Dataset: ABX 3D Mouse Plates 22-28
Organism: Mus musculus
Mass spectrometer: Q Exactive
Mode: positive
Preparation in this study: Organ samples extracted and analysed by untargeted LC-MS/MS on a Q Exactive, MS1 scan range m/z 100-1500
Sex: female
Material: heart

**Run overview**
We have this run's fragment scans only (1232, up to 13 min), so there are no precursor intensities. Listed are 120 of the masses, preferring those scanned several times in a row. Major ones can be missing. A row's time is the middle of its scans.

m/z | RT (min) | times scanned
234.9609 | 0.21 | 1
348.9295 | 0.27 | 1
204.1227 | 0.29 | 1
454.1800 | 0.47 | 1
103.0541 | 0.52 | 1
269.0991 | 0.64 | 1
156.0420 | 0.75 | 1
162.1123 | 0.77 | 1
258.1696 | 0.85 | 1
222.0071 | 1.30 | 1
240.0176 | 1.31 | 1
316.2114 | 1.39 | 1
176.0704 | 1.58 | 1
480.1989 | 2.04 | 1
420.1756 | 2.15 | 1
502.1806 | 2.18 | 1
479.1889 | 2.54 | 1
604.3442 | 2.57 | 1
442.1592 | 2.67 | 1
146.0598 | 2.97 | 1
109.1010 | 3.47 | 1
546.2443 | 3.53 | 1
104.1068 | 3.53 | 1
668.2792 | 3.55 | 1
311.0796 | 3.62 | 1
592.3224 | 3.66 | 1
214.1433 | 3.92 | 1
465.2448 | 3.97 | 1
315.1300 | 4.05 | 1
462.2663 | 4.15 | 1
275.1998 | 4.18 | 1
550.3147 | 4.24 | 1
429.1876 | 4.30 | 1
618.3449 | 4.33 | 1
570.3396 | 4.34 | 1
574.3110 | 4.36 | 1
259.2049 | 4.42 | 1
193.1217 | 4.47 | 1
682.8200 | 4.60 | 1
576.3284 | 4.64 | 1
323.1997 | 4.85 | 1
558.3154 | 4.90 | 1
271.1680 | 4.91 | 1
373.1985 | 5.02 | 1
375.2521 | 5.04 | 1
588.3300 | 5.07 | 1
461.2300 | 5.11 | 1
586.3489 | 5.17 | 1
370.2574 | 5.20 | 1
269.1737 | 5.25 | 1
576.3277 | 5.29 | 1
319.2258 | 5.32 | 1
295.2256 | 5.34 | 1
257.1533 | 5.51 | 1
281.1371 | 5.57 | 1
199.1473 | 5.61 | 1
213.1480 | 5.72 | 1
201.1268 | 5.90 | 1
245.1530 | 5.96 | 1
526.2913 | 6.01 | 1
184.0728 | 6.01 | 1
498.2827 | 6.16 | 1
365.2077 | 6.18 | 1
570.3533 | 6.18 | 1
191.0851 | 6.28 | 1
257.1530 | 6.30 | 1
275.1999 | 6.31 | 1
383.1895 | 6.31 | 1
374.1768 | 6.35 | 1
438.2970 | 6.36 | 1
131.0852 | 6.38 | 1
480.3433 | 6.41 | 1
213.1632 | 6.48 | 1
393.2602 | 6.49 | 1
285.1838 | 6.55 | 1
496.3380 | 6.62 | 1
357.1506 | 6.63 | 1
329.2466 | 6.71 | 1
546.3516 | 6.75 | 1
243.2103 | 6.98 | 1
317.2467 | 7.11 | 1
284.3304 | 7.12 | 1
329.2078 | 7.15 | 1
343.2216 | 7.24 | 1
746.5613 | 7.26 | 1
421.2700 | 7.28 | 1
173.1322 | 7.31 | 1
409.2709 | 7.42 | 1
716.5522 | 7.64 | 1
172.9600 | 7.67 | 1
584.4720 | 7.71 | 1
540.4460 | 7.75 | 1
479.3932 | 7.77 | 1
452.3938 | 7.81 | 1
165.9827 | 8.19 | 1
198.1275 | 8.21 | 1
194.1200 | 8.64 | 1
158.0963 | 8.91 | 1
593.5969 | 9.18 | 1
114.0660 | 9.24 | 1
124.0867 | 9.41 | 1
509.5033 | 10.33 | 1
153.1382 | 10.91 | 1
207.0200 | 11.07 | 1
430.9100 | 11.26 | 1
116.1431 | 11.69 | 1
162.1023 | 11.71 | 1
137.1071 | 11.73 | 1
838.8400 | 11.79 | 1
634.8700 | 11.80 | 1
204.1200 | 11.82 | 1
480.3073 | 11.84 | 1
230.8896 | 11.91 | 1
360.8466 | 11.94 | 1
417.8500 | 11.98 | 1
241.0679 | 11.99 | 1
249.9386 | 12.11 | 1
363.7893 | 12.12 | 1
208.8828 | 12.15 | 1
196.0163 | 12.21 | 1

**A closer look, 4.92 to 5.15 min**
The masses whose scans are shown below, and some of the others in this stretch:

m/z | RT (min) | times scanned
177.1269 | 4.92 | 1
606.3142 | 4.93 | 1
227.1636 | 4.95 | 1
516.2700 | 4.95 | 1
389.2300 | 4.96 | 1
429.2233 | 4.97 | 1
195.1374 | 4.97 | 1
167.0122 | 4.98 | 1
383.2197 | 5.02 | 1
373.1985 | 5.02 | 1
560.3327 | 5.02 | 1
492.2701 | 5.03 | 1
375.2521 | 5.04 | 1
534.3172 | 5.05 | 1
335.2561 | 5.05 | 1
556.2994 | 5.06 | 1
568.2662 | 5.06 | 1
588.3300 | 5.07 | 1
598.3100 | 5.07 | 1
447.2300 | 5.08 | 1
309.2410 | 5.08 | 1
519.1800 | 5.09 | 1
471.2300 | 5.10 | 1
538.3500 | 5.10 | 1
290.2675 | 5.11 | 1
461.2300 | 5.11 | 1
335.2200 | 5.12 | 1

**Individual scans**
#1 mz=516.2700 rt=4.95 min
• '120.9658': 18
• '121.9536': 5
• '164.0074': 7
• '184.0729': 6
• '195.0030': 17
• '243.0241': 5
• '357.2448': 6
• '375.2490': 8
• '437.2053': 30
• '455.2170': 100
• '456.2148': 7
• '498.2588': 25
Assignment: Tentative composition C23H44NNaO8P+. Confidence 0.63.
Assigned peaks: 164.0074 C2H8NNaO4P+; 195.0030 C3H9NaO6P+; 243.0241 C4H13NaO8P+; 375.2490 C21H36NaO4+; 455.2170 C21H37NaO7P+; 498.2588 C23H42NNaO7P+

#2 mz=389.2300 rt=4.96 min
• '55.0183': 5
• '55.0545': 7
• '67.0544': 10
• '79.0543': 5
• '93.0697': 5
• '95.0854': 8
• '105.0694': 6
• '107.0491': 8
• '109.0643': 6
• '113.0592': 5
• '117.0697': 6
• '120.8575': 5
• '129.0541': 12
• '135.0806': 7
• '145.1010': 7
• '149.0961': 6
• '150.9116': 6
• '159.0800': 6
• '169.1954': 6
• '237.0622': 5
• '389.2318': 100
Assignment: Tentative composition C23H33O5+. Confidence 0.56.
Assigned peaks: 55.0183 C3H3O+; 55.0545 C4H7+; 67.0544 C5H7+; 79.0543 C6H7+; 93.0697 C7H9+; 95.0854 C7H11+; 105.0694 C8H9+; 107.0491 C7H7O+; 109.0643 C7H9O+; 113.0592 C6H9O2+; 117.0697 C9H9+; 129.0541 C6H9O3+; 135.0806 C9H11O+; 145.1010 C11H13+; 149.0961 C10H13O+; 159.0800 C11H11O+; 169.1954 C12H25+; 389.2318 C23H33O5+ precursor

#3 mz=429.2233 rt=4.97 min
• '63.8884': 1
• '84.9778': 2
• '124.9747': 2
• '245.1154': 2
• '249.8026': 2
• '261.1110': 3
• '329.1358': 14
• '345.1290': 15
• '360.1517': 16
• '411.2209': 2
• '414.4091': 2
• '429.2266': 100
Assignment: Tentative composition C23H34NaO6+. Confidence 0.70.
Assigned peaks: 245.1154 C13H18NaO3+; 261.1110 C15H17O4+; 329.1358 C17H22NaO5+; 345.1290 C17H22NaO6+; 429.2266 C23H34NaO6+ precursor

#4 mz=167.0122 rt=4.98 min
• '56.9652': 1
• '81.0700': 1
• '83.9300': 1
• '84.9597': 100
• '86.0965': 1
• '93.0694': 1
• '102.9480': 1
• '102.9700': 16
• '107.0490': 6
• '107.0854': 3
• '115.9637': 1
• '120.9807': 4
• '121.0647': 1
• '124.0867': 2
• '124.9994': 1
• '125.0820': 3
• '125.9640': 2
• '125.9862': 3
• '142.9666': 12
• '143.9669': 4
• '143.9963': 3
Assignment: Probably not a sample metabolite as such: calcium adduct ion, CaC5H7N2O2+. Confidence 0.86.

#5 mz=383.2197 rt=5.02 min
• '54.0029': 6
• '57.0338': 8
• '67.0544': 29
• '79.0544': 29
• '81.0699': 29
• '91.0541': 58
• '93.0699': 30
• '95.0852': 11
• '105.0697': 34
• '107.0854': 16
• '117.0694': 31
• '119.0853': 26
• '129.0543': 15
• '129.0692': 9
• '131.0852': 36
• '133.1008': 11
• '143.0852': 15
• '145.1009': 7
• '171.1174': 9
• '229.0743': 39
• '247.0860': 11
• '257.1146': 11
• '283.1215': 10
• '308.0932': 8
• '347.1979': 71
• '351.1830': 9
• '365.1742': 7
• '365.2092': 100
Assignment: C22H32NaO4+; most likely C22H32O4 as [M+Na]+. No structure assigned. Confidence 0.75.
Structure candidates for C22H32O4 [M+Na]+, most likely first: Iloprost, CC#CCC(C)C(O)C=CC1C(O)CC2CC(=CCCCC(=O)O)CC21 0.35; not listed 0.65
Assigned peaks: 57.0338 C3H5O+; 67.0544 C5H7+; 79.0544 C6H7+; 81.0699 C6H9+; 91.0541 C7H7+; 93.0699 C7H9+; 95.0852 C7H11+; 105.0697 C8H9+; 107.0854 C8H11+; 117.0694 C9H9+; 119.0853 C9H11+; 129.0543 C6H9O3+; 129.0692 C10H9+; 131.0852 C10H11+; 133.1008 C10H13+; 143.0852 C11H11+; 145.1009 C11H13+; 171.1174 C13H15+; 257.1146 C14H18NaO3+; 365.2092 C22H30NaO3+

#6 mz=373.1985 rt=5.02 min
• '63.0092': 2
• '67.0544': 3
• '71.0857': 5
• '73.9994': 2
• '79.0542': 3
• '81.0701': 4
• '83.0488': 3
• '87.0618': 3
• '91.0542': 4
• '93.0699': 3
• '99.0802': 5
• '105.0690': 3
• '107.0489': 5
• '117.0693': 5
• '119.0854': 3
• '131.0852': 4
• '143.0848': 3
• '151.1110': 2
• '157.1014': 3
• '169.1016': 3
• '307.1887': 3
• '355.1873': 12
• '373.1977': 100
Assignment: Precursor loses H2O to 355.1873. Low-mass fragments fit 169.1016 C13H13+, 157.1014 C12H13+, 143.0848 C11H11+, 131.0852 C10H11+, 119.0854 C9H11+, 117.0693 C9H9+, 107.0489 C7H7O+, 105.0690 C8H9+, 99.0802 C6H11O+, 93.0699 C7H9+, 91.0542 C7H7+, 83.0488 C5H7O+, 81.0701 C6H9+, 79.0542 C6H7+, 71.0857 C5H11+, 67.0544 C5H7+. Candidate ion formulas, none certain: C20H30NaO5+, score 0.19.

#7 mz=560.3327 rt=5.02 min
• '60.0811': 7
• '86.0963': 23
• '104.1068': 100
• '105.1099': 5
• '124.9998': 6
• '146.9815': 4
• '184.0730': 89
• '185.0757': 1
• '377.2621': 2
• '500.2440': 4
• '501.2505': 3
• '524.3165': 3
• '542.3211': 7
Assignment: Tentative composition C28H51NO8P+. Another ion of the same compound would help confirm this. Confidence 0.80.
Assigned peaks: 60.0811 C3H10N+; 86.0963 C5H12N+; 104.1068 C5H14NO+; 124.9998 C2H6O4P+; 184.0730 C5H15NO4P+; 542.3211 C28H49NO7P+

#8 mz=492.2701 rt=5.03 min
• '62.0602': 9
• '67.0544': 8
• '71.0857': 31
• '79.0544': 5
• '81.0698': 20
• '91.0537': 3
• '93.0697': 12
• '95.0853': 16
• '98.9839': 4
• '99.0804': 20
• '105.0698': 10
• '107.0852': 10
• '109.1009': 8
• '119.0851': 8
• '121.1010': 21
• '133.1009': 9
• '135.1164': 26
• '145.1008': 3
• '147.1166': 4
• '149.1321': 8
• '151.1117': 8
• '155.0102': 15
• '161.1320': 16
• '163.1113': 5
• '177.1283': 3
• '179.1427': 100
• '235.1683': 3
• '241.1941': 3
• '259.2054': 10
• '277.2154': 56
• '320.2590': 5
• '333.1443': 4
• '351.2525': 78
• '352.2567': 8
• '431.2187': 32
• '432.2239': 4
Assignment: Tentative composition C23H43NO8P+. Confidence 0.69.
Assigned peaks: 62.0602 C2H8NO+; 67.0544 C5H7+; 71.0857 C5H11+; 79.0544 C6H7+; 81.0698 C6H9+; 93.0697 C7H9+; 95.0853 C7H11+; 98.9839 H4O4P+; 99.0804 C6H11O+; 105.0698 C8H9+; 107.0852 C8H11+; 109.1009 C8H13+; 119.0851 C9H11+; 121.1010 C9H13+; 133.1009 C10H13+; 135.1164 C10H15+; 147.1166 C11H15+; 149.1321 C11H17+; 151.1117 C10H15O+; 155.0102 C3H8O5P+; 161.1320 C12H17+; 163.1113 C11H15O+; 179.1427 C12H19O+; 259.2054 C18H27O+; 277.2154 C18H29O2+; 320.2590 C20H34NO2+; 351.2525 C21H35O4+; 431.2187 C21H36O7P+

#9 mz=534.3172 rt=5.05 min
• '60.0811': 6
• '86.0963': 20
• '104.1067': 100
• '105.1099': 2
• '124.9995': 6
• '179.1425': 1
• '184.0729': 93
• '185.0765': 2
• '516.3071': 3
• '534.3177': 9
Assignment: Likely the lipid PC 18:2 (C26H48NO8P, [M+H]+). Confidence 0.88.
Assigned peaks: 60.0811 C3H10N+; 86.0963 C5H12N+; 104.1067 C5H14NO+; 124.9995 C2H6O4P+; 184.0729 C5H15NO4P+; 534.3177 C26H49NO8P+ precursor

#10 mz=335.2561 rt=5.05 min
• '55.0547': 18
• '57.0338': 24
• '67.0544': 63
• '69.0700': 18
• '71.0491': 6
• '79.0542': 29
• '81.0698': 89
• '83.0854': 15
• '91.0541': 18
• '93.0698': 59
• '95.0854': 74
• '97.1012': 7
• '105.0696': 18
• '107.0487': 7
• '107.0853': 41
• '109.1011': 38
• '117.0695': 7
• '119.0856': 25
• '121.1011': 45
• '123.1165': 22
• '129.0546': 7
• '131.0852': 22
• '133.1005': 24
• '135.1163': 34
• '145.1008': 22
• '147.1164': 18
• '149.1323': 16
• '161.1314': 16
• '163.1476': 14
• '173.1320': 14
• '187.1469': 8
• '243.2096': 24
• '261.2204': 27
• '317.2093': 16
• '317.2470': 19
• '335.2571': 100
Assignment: A weak lead: MG 18:3, C21H36O4, [M+H-H2O]+. Confidence 0.67.
Assigned peaks: 55.0547 C4H7+; 57.0338 C3H5O+; 67.0544 C5H7+; 69.0700 C5H9+; 71.0491 C4H7O+; 79.0542 C6H7+; 81.0698 C6H9+; 83.0854 C6H11+; 91.0541 C7H7+; 93.0698 C7H9+; 95.0854 C7H11+; 97.1012 C7H13+; 105.0696 C8H9+; 107.0487 C7H7O+; 107.0853 C8H11+; 109.1011 C8H13+; 117.0695 C9H9+; 119.0856 C9H11+; 121.1011 C9H13+; 123.1165 C9H15+; 129.0546 C6H9O3+; 131.0852 C10H11+; 133.1005 C10H13+; 135.1163 C10H15+; 145.1008 C11H13+; 147.1164 C11H15+; 149.1323 C11H17+; 161.1314 C12H17+; 163.1476 C12H19+; 173.1320 C13H17+; 187.1469 C14H19+; 243.2096 C18H27+; 261.2204 C18H29O+; 317.2470 C21H33O2+; 335.2571 C21H35O3+ precursor

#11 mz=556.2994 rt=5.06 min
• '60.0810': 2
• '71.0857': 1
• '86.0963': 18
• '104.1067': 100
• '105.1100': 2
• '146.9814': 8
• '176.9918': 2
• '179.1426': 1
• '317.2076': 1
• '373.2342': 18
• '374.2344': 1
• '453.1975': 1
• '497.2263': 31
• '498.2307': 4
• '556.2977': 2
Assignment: Comes out with scan 9, and the two masses fit one molecule, C26H48NO8P, as [M+H]+ there and [M+Na]+ here. That would make the ion C26H48NNaO8P+.
Structure candidates for C26H48NO8P [M+Na]+, most likely first: CCCCCc1oc(CCCCCCC(=O)OCC(O)COP(=O)([O-])OCC[N+](C)(C)C)c(C)c1C (in silico) 0.12; CCCCCc1oc(CCCCCCC(=O)OC(CO)COP(=O)([O-])OCC[N+](C)(C)C)c(C)c1C (in silico) 0.05; not listed 0.83
Assigned peaks: 86.0963 C5H12N+; 104.1067 C5H14NO+; 146.9814 C2H5NaO4P+; 497.2263 C23H39NaO8P+; 556.2977 C26H48NNaO8P+ precursor

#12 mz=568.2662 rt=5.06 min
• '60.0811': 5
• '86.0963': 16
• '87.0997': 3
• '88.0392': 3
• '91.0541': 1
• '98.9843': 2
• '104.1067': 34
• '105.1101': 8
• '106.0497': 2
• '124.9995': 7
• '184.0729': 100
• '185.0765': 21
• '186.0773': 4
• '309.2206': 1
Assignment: Low-mass fragments fit 104.1067 C5H14NO+, 86.0963 C5H12N+.

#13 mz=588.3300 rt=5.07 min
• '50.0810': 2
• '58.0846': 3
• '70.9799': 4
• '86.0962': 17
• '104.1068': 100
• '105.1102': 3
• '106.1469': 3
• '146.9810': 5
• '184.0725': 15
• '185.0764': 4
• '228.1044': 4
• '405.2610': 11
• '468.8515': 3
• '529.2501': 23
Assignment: Low-mass fragments fit 104.1068 C5H14NO+, 86.0962 C5H12N+.

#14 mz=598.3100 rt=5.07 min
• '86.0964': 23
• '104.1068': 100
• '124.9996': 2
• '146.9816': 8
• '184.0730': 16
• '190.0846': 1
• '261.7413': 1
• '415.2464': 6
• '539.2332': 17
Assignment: Tentative composition C28H50NNaO9P+. Confidence 0.59. Class: Glycerophospholipids.
Assigned peaks: 86.0964 C5H12N+; 104.1068 C5H14NO+; 146.9816 C2H5NaO4P+

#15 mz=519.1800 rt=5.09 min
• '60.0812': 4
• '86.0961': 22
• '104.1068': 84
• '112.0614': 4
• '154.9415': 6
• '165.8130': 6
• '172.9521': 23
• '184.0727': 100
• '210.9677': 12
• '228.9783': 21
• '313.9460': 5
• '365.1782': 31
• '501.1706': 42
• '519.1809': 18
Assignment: Precursor loses H2O to 501.1706. Low-mass fragments fit 104.1068 C5H14NO+, 86.0961 C5H12N+.

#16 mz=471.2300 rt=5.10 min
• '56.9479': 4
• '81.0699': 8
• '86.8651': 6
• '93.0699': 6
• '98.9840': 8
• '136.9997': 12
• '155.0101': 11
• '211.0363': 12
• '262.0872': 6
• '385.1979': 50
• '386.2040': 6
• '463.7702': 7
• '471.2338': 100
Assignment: Low-mass fragments fit 93.0699 C7H9+, 81.0699 C6H9+.

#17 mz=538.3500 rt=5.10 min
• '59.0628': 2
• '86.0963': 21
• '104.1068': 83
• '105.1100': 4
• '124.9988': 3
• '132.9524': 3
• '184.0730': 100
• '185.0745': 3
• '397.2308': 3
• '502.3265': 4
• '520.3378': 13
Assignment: [M+H]+ of LPC 18:1;O, C26H52NO8P. Confidence 0.91.
Assigned peaks: 86.0963 C5H12N+; 104.1068 C5H14NO+; 184.0730 C5H15NO4P+; 520.3378 C26H51NO7P+

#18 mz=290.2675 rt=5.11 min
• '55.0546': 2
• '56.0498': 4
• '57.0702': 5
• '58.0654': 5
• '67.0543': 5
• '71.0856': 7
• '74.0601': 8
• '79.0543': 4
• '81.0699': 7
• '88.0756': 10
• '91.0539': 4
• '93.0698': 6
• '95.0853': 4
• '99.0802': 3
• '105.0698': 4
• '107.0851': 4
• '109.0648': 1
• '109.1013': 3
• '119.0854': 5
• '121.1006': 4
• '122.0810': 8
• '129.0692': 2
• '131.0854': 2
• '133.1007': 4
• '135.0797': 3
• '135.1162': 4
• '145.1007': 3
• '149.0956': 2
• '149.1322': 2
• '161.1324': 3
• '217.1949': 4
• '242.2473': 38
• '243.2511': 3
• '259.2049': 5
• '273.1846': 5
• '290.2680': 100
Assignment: Tentative composition C16H36NO3+. A better scan would help confirm this. Confidence 0.83.
Assigned peaks: 55.0546 C4H7+; 56.0498 C3H6N+; 57.0702 C4H9+; 58.0654 C3H8N+; 67.0543 C5H7+; 71.0856 C5H11+; 74.0601 C3H8NO+; 79.0543 C6H7+; 81.0699 C6H9+; 88.0756 C4H10NO+; 91.0539 C7H7+; 93.0698 C7H9+; 95.0853 C7H11+; 99.0802 C6H11O+; 105.0698 C8H9+; 107.0851 C8H11+; 109.1013 C8H13+; 119.0854 C9H11+; 121.1006 C9H13+; 122.0810 C4H12NO3+; 133.1007 C10H13+; 135.1162 C10H15+; 149.1322 C11H17+; 242.2473 C15H32NO+; 290.2680 C16H36NO3+ precursor

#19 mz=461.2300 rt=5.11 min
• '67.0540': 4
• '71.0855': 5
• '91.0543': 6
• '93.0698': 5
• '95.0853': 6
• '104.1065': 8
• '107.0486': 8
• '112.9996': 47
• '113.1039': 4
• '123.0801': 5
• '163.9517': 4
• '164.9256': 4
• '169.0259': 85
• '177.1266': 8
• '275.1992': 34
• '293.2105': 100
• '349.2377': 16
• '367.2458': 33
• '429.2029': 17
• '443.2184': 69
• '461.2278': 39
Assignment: Candidate ion formulas, none certain: C22H38O8P+, score 0.70. If right, neutral C22H37O8P, [M+H]+. If C22H38O8P+: peaks explained: 443.2184 C22H36O7P+, 429.2029 C21H34O7P+, 367.2458 C21H35O5+, 349.2377 C21H33O4+, 293.2105 C18H29O3+, 275.1992 C18H27O2+, 177.1266 C12H17O+, 169.0259 C4H10O5P+, 123.0801 C8H11O+, 112.9996 CH6O4P+, 107.0486 C7H7O+, 95.0853 C7H11+, 93.0698 C7H9+, 91.0543 C7H7+, 71.0855 C5H11+, 67.0540 C5H7+.

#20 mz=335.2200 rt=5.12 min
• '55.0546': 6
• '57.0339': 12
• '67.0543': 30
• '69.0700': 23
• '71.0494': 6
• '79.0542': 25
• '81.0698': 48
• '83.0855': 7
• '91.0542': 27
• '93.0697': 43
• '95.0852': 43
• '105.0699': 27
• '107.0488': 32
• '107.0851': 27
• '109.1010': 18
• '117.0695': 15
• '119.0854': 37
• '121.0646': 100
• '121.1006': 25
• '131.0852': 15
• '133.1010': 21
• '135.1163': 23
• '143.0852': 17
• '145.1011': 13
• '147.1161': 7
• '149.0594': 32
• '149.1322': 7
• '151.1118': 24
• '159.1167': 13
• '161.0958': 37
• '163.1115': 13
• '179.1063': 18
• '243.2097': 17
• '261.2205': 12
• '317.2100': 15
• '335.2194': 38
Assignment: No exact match. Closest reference: 5-(1,2,4a,5-tetramethyl-7-oxo-3,4,8,8a-tetrahydro-2H-naphthalen-1-yl)-3-methylpentanoic acid, CC1=CC(=O)CC2C1(C)CCC(C)C2(C)CCC(C)CC(=O)O ([M+H]+ 321.2424), shifted by +13.9793 (+O -H2). Ion C20H31O4+, neutral C20H30O4. The formula is firmer than the structure.
Assigned peaks: 55.0546 C4H7+; 67.0543 C5H7+; 69.0700 C5H9+; 71.0494 C4H7O+; 79.0542 C6H7+; 81.0698 C6H9+; 83.0855 C6H11+; 91.0542 C7H7+; 93.0697 C7H9+; 95.0852 C7H11+; 105.0699 C8H9+; 107.0488 C7H7O+; 107.0851 C8H11+; 109.1010 C8H13+; 117.0695 C9H9+; 119.0854 C9H11+; 121.0646 C8H9O+; 121.1006 C9H13+; 131.0852 C10H11+; 133.1010 C10H13+; 135.1163 C10H15+; 143.0852 C11H11+; 145.1011 C11H13+; 147.1161 C11H15+; 149.0594 C9H9O2+; 149.1322 C11H17+; 151.1118 C10H15O+; 159.1167 C12H15+; 161.0958 C11H13O+; 163.1115 C11H15O+; 335.2194 C20H31O4+ precursor

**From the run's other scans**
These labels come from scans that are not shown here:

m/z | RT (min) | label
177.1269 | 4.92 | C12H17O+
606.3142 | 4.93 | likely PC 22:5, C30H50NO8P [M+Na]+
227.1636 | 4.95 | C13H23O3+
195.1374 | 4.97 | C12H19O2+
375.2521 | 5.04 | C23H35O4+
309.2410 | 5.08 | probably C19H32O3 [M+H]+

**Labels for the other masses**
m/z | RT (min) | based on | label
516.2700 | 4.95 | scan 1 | tentatively C23H44NNaO8P+
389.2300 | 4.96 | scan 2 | tentatively C23H33O5+
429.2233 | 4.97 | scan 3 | tentatively C23H34NaO6+
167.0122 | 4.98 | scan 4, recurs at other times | probably a calcium adduct ion (perhaps background, or a peak's tail)
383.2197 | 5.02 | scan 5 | probably C22H32O4 [M+Na]+
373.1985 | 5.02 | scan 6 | unknown
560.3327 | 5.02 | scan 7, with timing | tentatively C28H51NO8P+, though it may just be [M+Na]+ of the molecule that gives 538.3500 (LPC 18:1;O)
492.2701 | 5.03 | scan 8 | tentatively C23H43NO8P+
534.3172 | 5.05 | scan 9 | likely PC 18:2, C26H48NO8P [M+H]+
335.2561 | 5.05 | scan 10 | tentatively MG 18:3, C21H36O4 [M+H-H2O]+
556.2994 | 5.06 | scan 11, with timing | probably [M+Na]+ of the molecule that gives 534.3172 (likely PC 18:2)
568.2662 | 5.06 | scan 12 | unknown
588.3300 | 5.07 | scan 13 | unknown
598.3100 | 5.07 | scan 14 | tentatively C28H50NNaO9P+
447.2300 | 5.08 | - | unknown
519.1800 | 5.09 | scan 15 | unknown
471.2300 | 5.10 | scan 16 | unknown
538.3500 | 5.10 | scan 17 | LPC 18:1;O, C26H52NO8P [M+H]+
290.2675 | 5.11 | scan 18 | tentatively C16H36NO3+
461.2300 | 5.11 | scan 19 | unknown
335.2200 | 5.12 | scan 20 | probably C20H30O4 [M+H]+

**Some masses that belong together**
- At 5.05 min, 2 masses probably come from one molecule, likely PC 18:2 (C26H48NO8P): 534.3172 [M+H]+ and 556.2994 [M+Na]+.